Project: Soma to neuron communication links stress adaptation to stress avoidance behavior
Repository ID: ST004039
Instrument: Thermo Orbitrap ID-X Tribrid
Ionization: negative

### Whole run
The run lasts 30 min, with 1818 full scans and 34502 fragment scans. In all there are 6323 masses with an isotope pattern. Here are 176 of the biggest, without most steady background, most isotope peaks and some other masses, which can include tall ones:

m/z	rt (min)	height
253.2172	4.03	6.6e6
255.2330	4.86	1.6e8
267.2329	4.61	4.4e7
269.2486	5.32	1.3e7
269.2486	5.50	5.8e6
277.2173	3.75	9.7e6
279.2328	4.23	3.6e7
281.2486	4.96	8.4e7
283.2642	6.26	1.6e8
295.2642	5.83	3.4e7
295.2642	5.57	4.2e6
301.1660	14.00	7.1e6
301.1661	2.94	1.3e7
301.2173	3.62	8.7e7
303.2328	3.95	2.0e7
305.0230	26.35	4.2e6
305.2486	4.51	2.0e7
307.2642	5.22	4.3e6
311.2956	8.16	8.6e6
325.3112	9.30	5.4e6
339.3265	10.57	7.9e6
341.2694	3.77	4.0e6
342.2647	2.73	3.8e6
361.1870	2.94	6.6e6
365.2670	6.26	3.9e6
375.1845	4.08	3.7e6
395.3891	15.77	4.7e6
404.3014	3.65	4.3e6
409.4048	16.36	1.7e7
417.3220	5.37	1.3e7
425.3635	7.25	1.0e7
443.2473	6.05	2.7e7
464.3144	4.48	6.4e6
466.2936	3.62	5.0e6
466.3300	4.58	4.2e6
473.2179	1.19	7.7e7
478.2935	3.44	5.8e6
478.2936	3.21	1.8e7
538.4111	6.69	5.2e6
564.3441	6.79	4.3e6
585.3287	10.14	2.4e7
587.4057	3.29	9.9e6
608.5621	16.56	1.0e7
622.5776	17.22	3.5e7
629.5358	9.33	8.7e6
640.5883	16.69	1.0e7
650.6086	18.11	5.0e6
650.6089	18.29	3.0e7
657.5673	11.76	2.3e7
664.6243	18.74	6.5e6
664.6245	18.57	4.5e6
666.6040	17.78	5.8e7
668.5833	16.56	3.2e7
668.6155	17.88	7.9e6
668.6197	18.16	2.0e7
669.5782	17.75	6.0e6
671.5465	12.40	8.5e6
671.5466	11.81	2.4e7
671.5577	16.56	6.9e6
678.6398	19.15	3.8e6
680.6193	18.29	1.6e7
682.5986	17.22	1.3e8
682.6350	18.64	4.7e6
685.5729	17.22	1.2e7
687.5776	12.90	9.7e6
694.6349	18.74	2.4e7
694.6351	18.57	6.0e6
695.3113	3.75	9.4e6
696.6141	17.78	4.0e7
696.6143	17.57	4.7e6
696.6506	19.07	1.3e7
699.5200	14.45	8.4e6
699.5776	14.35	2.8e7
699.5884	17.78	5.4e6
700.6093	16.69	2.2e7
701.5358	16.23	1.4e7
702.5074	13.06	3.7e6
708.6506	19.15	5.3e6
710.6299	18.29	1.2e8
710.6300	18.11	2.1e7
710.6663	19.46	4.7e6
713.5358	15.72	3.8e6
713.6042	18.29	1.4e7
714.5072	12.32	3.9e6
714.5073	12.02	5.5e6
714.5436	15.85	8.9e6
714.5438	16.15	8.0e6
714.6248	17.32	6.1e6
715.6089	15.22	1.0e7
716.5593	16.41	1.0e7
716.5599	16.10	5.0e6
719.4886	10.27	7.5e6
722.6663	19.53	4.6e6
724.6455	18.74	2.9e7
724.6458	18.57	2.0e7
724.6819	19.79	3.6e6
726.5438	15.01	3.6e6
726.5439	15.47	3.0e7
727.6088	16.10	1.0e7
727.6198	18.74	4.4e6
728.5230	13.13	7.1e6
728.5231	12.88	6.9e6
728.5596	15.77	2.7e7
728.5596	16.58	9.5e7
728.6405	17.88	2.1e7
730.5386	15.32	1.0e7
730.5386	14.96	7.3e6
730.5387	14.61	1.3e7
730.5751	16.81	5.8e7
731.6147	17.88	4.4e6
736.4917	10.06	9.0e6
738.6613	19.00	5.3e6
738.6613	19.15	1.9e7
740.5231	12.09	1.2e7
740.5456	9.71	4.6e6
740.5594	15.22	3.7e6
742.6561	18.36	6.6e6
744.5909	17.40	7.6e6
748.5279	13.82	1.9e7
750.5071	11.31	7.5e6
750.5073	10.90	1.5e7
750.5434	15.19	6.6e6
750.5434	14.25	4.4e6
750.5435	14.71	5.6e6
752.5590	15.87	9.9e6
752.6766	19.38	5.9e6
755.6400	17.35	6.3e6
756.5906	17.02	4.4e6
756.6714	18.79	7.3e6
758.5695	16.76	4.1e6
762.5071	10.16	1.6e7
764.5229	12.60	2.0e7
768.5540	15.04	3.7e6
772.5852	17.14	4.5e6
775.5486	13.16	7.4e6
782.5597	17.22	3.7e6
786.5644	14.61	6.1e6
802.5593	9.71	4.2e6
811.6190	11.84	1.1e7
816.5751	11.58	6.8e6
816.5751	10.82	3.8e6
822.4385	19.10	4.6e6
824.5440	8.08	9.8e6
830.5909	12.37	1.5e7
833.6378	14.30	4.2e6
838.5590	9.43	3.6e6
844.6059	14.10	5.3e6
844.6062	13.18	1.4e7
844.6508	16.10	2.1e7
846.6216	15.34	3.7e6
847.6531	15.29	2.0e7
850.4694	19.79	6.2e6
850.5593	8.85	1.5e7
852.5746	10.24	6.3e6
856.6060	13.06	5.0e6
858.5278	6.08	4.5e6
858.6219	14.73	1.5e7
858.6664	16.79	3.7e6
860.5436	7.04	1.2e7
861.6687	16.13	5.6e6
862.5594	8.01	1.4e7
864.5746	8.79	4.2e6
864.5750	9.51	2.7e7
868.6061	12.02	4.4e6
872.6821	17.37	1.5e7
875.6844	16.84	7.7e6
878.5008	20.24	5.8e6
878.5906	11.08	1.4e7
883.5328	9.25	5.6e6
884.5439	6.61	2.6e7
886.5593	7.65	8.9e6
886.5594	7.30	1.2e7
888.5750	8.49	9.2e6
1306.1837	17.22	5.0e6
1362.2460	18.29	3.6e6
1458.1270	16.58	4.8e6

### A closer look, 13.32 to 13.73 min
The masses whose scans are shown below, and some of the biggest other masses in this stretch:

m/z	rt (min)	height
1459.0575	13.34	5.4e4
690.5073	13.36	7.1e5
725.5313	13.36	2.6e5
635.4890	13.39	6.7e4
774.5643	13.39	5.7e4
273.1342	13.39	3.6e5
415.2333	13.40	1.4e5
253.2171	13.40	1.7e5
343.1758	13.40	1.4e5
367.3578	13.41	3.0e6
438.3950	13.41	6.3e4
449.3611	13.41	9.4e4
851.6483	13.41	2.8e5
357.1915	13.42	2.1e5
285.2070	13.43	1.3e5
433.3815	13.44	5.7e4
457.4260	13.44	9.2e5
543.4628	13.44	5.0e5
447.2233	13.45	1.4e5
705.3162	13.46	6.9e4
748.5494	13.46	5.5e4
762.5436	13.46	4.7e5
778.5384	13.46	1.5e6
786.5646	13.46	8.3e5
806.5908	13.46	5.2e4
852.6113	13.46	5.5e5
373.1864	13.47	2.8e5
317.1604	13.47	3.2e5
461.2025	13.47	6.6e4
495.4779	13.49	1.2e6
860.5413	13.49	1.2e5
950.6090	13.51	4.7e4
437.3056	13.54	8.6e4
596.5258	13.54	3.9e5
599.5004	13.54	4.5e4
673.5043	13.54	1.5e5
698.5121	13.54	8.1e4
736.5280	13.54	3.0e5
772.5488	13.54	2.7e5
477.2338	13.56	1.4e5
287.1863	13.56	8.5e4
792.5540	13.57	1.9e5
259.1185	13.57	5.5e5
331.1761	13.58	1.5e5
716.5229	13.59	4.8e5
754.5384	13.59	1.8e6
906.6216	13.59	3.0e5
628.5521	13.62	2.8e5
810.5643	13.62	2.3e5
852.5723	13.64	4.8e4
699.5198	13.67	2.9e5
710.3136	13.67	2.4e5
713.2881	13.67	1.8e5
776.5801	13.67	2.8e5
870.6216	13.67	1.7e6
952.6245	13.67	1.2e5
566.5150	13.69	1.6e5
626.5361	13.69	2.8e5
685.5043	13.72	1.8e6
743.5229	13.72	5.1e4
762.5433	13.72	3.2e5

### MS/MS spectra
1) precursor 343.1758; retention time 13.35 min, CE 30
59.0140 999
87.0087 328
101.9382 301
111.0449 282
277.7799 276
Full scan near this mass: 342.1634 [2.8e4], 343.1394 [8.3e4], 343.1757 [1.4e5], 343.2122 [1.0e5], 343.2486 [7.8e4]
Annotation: Ion formula C17H27O7-; adduct and structure open. (p = 0.94).
Annotated peaks:
- 59.0140 C2H3O2-
- 87.0087 C3H3O3-
- 111.0449 C6H7O2-

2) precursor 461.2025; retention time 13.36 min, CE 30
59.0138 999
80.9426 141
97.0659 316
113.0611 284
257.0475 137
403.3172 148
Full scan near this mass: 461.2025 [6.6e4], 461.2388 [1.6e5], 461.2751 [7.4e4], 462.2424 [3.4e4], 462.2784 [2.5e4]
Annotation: Ion formula C21H33O11-; adduct and structure open. (p = 0.97).
Annotated peaks:
- 59.0138 C2H3O2-
- 97.0659 C6H9O-
- 113.0611 C6H9O2-

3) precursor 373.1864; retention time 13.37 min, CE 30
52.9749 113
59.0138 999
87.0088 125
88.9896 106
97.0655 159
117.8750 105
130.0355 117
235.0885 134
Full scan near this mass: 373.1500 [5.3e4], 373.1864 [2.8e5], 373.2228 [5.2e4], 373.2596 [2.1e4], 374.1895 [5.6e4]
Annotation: Ion formula C18H29O8-; adduct and structure open. (p = 0.98).
Annotated peaks:
- 59.0138 C2H3O2-
- 87.0088 C3H3O3-
- 97.0655 C6H9O-

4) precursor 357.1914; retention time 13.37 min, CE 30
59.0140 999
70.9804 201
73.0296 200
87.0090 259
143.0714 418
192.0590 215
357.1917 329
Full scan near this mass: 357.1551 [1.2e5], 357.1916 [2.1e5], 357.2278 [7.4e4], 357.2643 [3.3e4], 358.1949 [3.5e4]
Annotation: Ion formula C18H29O7-; adduct and structure open. (p = 0.98).
Annotated peaks:
- 59.0140 C2H3O2-
- 73.0296 C3H5O2-
- 87.0090 C3H3O3-
- 143.0714 C7H11O3-
- 192.0590 C14H8O-•
- 357.1917 precursor

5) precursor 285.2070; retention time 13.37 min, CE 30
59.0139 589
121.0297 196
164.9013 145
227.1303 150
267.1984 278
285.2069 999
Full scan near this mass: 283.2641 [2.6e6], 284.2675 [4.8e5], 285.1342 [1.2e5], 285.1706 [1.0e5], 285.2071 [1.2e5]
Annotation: Ion formula C16H29O4-; adduct and structure open. (p = 0.99).
Annotated peaks:
- 59.0139 C2H3O2-
- 121.0297 C7H5O2-
- 285.2069 precursor

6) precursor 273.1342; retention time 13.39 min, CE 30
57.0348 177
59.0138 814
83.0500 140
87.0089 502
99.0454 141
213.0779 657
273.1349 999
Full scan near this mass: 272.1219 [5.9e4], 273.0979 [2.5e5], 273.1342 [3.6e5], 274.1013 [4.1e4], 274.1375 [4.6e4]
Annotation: Ion formula C13H21O6-; adduct and structure open. (p = 1.00).
Annotated peaks:
- 57.0348 C3H5O-
- 59.0138 C2H3O2-
- 83.0500 C5H7O-
- 87.0089 C3H3O3-
- 99.0454 C5H7O2-
- 273.1349 precursor

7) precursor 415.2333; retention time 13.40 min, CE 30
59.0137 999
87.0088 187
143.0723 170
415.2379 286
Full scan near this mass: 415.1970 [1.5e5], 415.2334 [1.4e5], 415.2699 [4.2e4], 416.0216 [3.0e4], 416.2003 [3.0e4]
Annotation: Ion formula C21H35O8-; adduct and structure open. (p = 0.98).
Annotated peaks:
- 59.0137 C2H3O2-
- 87.0088 C3H3O3-
- 143.0723 C7H11O3-
- 415.2379 precursor

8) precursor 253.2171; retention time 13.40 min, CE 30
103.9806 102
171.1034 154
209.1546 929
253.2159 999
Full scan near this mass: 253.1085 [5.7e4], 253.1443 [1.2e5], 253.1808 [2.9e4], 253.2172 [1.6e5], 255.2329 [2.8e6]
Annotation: Ion formula C16H29O2-; adduct and structure open. Possibly formed in the source. (p = 1.00).
Annotated peaks:
- 209.1546 C13H21O2- (loss of C3H8)
- 253.2159 precursor

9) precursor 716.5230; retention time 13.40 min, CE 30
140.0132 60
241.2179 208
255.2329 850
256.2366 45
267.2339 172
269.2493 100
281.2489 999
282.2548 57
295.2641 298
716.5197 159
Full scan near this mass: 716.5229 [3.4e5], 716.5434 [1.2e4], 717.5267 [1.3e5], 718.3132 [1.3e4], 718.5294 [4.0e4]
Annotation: PE 16:0_18:1, C39H76NO8P, [M-H]-; phosphatidylethanolamine by its class-specific fragments.
Annotated peaks:
- 241.2179 C15H29O2-
- 255.2329 C16H31O2-
- 267.2339 C17H31O2-
- 269.2493 C17H33O2-
- 281.2489 C18H33O2-
- 295.2641 C19H35O2-
- 716.5197 precursor

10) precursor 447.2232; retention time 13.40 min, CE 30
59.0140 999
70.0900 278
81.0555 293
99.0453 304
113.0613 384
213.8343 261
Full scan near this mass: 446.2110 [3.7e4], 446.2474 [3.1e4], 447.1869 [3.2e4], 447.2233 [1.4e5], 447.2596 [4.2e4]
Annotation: Ion formula C21H35O10-; adduct and structure open. (p = 0.93).
Annotated peaks:
- 59.0140 C2H3O2-
- 99.0453 C5H7O2-
- 113.0613 C6H9O2-

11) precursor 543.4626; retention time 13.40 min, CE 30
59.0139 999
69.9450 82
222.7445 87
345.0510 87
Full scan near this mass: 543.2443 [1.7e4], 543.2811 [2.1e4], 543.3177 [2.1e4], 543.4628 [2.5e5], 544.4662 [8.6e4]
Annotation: Ion formula C32H63O6-; adduct and structure open. (p = 0.91).
Annotated peaks:
- 59.0139 C2H3O2-

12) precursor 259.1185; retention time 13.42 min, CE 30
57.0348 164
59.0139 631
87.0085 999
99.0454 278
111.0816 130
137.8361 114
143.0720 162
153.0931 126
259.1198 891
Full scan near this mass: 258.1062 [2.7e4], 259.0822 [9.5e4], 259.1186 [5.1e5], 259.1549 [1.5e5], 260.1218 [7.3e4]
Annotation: Ion formula C12H19O6-; adduct and structure open. (p = 1.00).
Annotated peaks:
- 57.0348 C3H5O-
- 59.0139 C2H3O2-
- 87.0085 C3H3O3-
- 99.0454 C5H7O2-
- 111.0816 C7H11O-
- 143.0720 C7H11O3-
- 153.0931 C9H13O2-
- 259.1198 precursor

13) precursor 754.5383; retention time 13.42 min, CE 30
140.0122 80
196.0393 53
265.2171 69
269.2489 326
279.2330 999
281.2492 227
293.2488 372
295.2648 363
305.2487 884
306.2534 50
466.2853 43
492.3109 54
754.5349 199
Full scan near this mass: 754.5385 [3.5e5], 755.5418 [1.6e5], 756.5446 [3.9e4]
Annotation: Level 3: PE 37:3 | C42H78NO8P | [M-H]-. Only the total of carbons and double bonds is known.
Annotated peaks:
- 140.0122 C2H7NO4P-
- 265.2171 C17H29O2-
- 269.2489 C17H33O2-
- 279.2330 C18H31O2-
- 281.2492 C18H33O2-
- 293.2488 C19H33O2-
- 295.2648 C19H35O2-
- 305.2487 C20H33O2-
- 492.3109 C24H47NO7P-
- 754.5349 precursor

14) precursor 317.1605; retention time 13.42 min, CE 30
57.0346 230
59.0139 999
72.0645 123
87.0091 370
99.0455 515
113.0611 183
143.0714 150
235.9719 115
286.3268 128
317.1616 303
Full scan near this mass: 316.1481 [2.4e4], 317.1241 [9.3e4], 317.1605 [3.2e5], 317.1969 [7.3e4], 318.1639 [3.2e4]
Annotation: Ion formula C15H25O7-; adduct and structure open. (p = 0.92).
Annotated peaks:
- 57.0346 C3H5O-
- 59.0139 C2H3O2-
- 87.0091 C3H3O3-
- 99.0455 C5H7O2-
- 113.0611 C6H9O2-
- 143.0714 C7H11O3-
- 317.1616 precursor

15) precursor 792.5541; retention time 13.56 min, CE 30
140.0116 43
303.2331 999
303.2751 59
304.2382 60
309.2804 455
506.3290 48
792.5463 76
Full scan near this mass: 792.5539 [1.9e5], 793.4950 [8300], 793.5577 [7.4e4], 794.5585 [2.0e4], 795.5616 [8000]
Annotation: [M-H]- of PE 20:1_20:4, C45H80NO8P (rule-based lipid annotation). Double-bond positions are not determined.
Annotated peaks:
- 140.0116 C2H7NO4P-
- 303.2331 C20H31O2-
- 309.2804 C20H37O2-
- 792.5463 precursor

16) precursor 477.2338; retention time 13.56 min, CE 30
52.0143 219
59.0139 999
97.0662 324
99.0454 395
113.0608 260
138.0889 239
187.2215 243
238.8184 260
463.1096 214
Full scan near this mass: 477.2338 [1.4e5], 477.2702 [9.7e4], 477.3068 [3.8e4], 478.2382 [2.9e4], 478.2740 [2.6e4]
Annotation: Tentative composition C22H37O11-. (p = 0.62) The spectrum may be mixed.
Annotated peaks:
- 59.0139 C2H3O2-
- 97.0662 C6H9O-
- 99.0454 C5H7O2-
- 113.0608 C6H9O2-

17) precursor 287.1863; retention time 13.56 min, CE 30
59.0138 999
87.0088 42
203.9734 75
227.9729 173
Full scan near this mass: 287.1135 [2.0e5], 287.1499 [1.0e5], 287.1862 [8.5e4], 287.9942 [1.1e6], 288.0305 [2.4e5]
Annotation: Tentative composition C15H27O5-. Another ion of the same compound would help confirm this. (p = 0.80) The spectrum may be mixed.
Annotated peaks:
- 59.0138 C2H3O2-
- 87.0088 C3H3O3-

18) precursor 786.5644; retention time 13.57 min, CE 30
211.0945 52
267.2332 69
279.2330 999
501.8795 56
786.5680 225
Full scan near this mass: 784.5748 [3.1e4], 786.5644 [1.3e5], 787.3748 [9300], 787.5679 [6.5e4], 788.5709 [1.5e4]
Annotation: A weak lead: PC O-34:3, C42H80NO7P, [M+HCOO]-. (p = 0.65).
Annotated peaks:
- 267.2332 C17H31O2-
- 279.2330 C18H31O2-
- 786.5680 precursor

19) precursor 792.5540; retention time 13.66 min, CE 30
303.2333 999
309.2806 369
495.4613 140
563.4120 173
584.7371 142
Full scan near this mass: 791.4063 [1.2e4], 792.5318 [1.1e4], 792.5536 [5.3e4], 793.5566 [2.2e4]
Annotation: Ion C45H79NO8P-, likely [M-H]- of C45H80NO8P; structure open. (p = 0.93). Class: Glycerophospholipids.
Annotated peaks:
- 303.2333 C20H31O2-
- 309.2806 C20H37O2-
- 563.4120 C33H58NO4P-•

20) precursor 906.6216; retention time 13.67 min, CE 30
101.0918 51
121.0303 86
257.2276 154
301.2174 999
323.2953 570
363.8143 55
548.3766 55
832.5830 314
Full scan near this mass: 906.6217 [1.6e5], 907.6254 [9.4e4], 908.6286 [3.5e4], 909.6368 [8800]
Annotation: PC 20:5_21:1, C49H86NO8P, [M+CH3COO]-; phosphatidylcholine by its class-specific fragments. Chain lengths come from the fragments; sn-positions and double-bond positions are open.
Annotated peaks:
- 121.0303 C7H5O2-
- 257.2276 C19H29-
- 301.2174 C20H29O2-
- 323.2953 C21H39O2-

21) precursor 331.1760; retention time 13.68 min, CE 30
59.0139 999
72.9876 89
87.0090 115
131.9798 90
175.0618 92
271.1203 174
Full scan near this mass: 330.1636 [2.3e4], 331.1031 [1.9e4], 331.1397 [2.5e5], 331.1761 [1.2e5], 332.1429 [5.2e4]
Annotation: Ion formula C16H27O7-; adduct and structure open. (p = 0.98).
Annotated peaks:
- 59.0139 C2H3O2-
- 87.0090 C3H3O3-
- 175.0618 C7H11O5-

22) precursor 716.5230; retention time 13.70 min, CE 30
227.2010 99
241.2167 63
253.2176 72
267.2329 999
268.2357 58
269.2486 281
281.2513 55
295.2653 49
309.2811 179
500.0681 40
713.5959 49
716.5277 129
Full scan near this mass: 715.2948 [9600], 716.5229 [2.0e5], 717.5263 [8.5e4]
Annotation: Ion C39H75NO8P-, likely [M-H]- of C39H76NO8P; structure open. (p = 0.95). Class: Glycerophospholipids.
Annotated peaks:
- 227.2010 C14H27O2-
- 241.2167 C15H29O2-
- 253.2176 C16H29O2-
- 267.2329 C17H31O2-
- 269.2486 C17H33O2-
- 716.5277 precursor

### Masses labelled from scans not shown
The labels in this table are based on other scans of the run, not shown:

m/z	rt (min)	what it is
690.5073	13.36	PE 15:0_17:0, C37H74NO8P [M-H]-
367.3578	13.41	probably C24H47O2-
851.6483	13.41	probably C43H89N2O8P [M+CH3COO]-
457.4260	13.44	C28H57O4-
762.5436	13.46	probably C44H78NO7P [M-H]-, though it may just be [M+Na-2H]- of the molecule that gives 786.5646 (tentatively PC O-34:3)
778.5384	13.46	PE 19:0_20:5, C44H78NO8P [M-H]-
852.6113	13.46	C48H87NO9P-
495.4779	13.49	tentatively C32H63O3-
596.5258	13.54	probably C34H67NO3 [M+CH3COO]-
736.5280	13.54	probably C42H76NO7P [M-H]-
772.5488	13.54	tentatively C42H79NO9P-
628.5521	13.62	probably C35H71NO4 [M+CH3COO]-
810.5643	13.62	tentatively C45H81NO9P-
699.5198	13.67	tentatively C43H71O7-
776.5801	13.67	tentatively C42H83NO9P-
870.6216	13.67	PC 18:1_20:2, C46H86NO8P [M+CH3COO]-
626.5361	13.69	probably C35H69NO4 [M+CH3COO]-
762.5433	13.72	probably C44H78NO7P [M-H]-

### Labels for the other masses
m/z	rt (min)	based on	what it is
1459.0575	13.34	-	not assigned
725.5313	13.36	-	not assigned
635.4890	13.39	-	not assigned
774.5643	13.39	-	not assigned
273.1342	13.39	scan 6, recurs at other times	C13H21O6- (perhaps background, or a peak's tail)
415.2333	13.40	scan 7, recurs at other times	C21H35O8- (perhaps background, or a peak's tail)
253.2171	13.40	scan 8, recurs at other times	C16H29O2- (perhaps background, or a peak's tail)
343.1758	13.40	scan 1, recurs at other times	C17H27O7- (perhaps background, or a peak's tail)
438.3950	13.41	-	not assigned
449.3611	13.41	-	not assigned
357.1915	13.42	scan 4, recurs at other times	C18H29O7- (perhaps background, or a peak's tail)
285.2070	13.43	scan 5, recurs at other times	C16H29O4- (perhaps background, or a peak's tail)
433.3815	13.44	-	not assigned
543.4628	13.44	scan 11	C32H63O6-
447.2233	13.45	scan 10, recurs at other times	C21H35O10- (perhaps background, or a peak's tail)
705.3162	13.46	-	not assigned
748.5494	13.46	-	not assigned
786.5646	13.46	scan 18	tentatively PC O-34:3, C42H80NO7P [M+HCOO]-
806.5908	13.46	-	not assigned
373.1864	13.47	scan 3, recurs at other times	C18H29O8- (perhaps background, or a peak's tail)
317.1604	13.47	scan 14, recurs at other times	C15H25O7- (perhaps background, or a peak's tail)
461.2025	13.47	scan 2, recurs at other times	C21H33O11- (perhaps background, or a peak's tail)
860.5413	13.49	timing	probably [M-H+CH3COONa]- of the molecule that gives 778.5384 (PE 19:0_20:5)
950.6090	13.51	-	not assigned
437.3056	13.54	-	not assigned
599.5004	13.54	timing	probably [M+NO3]- of the molecule that gives 596.5258 (C34H67NO3)
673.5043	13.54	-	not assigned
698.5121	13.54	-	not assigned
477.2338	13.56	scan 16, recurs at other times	tentatively C22H37O11- (the spectrum may be mixed) (perhaps background, or a peak's tail)
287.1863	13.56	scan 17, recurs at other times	tentatively C15H27O5- (the spectrum may be mixed) (perhaps background, or a peak's tail)
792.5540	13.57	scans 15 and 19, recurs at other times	PE 20:1_20:4, C45H80NO8P [M-H]- (perhaps background, or a peak's tail)
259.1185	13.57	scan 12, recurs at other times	C12H19O6- (perhaps background, or a peak's tail)
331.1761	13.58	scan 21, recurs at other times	C16H27O7- (perhaps background, or a peak's tail)
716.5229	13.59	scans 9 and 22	PE 16:0_18:1, C39H76NO8P [M-H]-
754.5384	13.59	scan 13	PE 37:3, C42H78NO8P [M-H]-
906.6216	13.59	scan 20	PC 20:5_21:1, C49H86NO8P [M+CH3COO]-
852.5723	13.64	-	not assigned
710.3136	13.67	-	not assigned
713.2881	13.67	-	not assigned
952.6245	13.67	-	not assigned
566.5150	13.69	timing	probably [M-H]- of the molecule that gives 626.5361 (C35H69NO4)
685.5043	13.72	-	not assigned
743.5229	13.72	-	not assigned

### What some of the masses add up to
- At 13.46 min, 2 masses probably come from one molecule, PE 19:0_20:5 (C44H78NO8P): 778.5384 [M-H]- and 860.5413 [M-H+CH3COONa]-.
- At 13.54 min, 2 masses probably come from one molecule, C34H67NO3: 596.5258 [M+CH3COO]- and 599.5004 [M+NO3]-.
- At 13.69 min, 2 masses probably come from one molecule, C35H69NO4: 626.5361 [M+CH3COO]- and 566.5150 [M-H]-.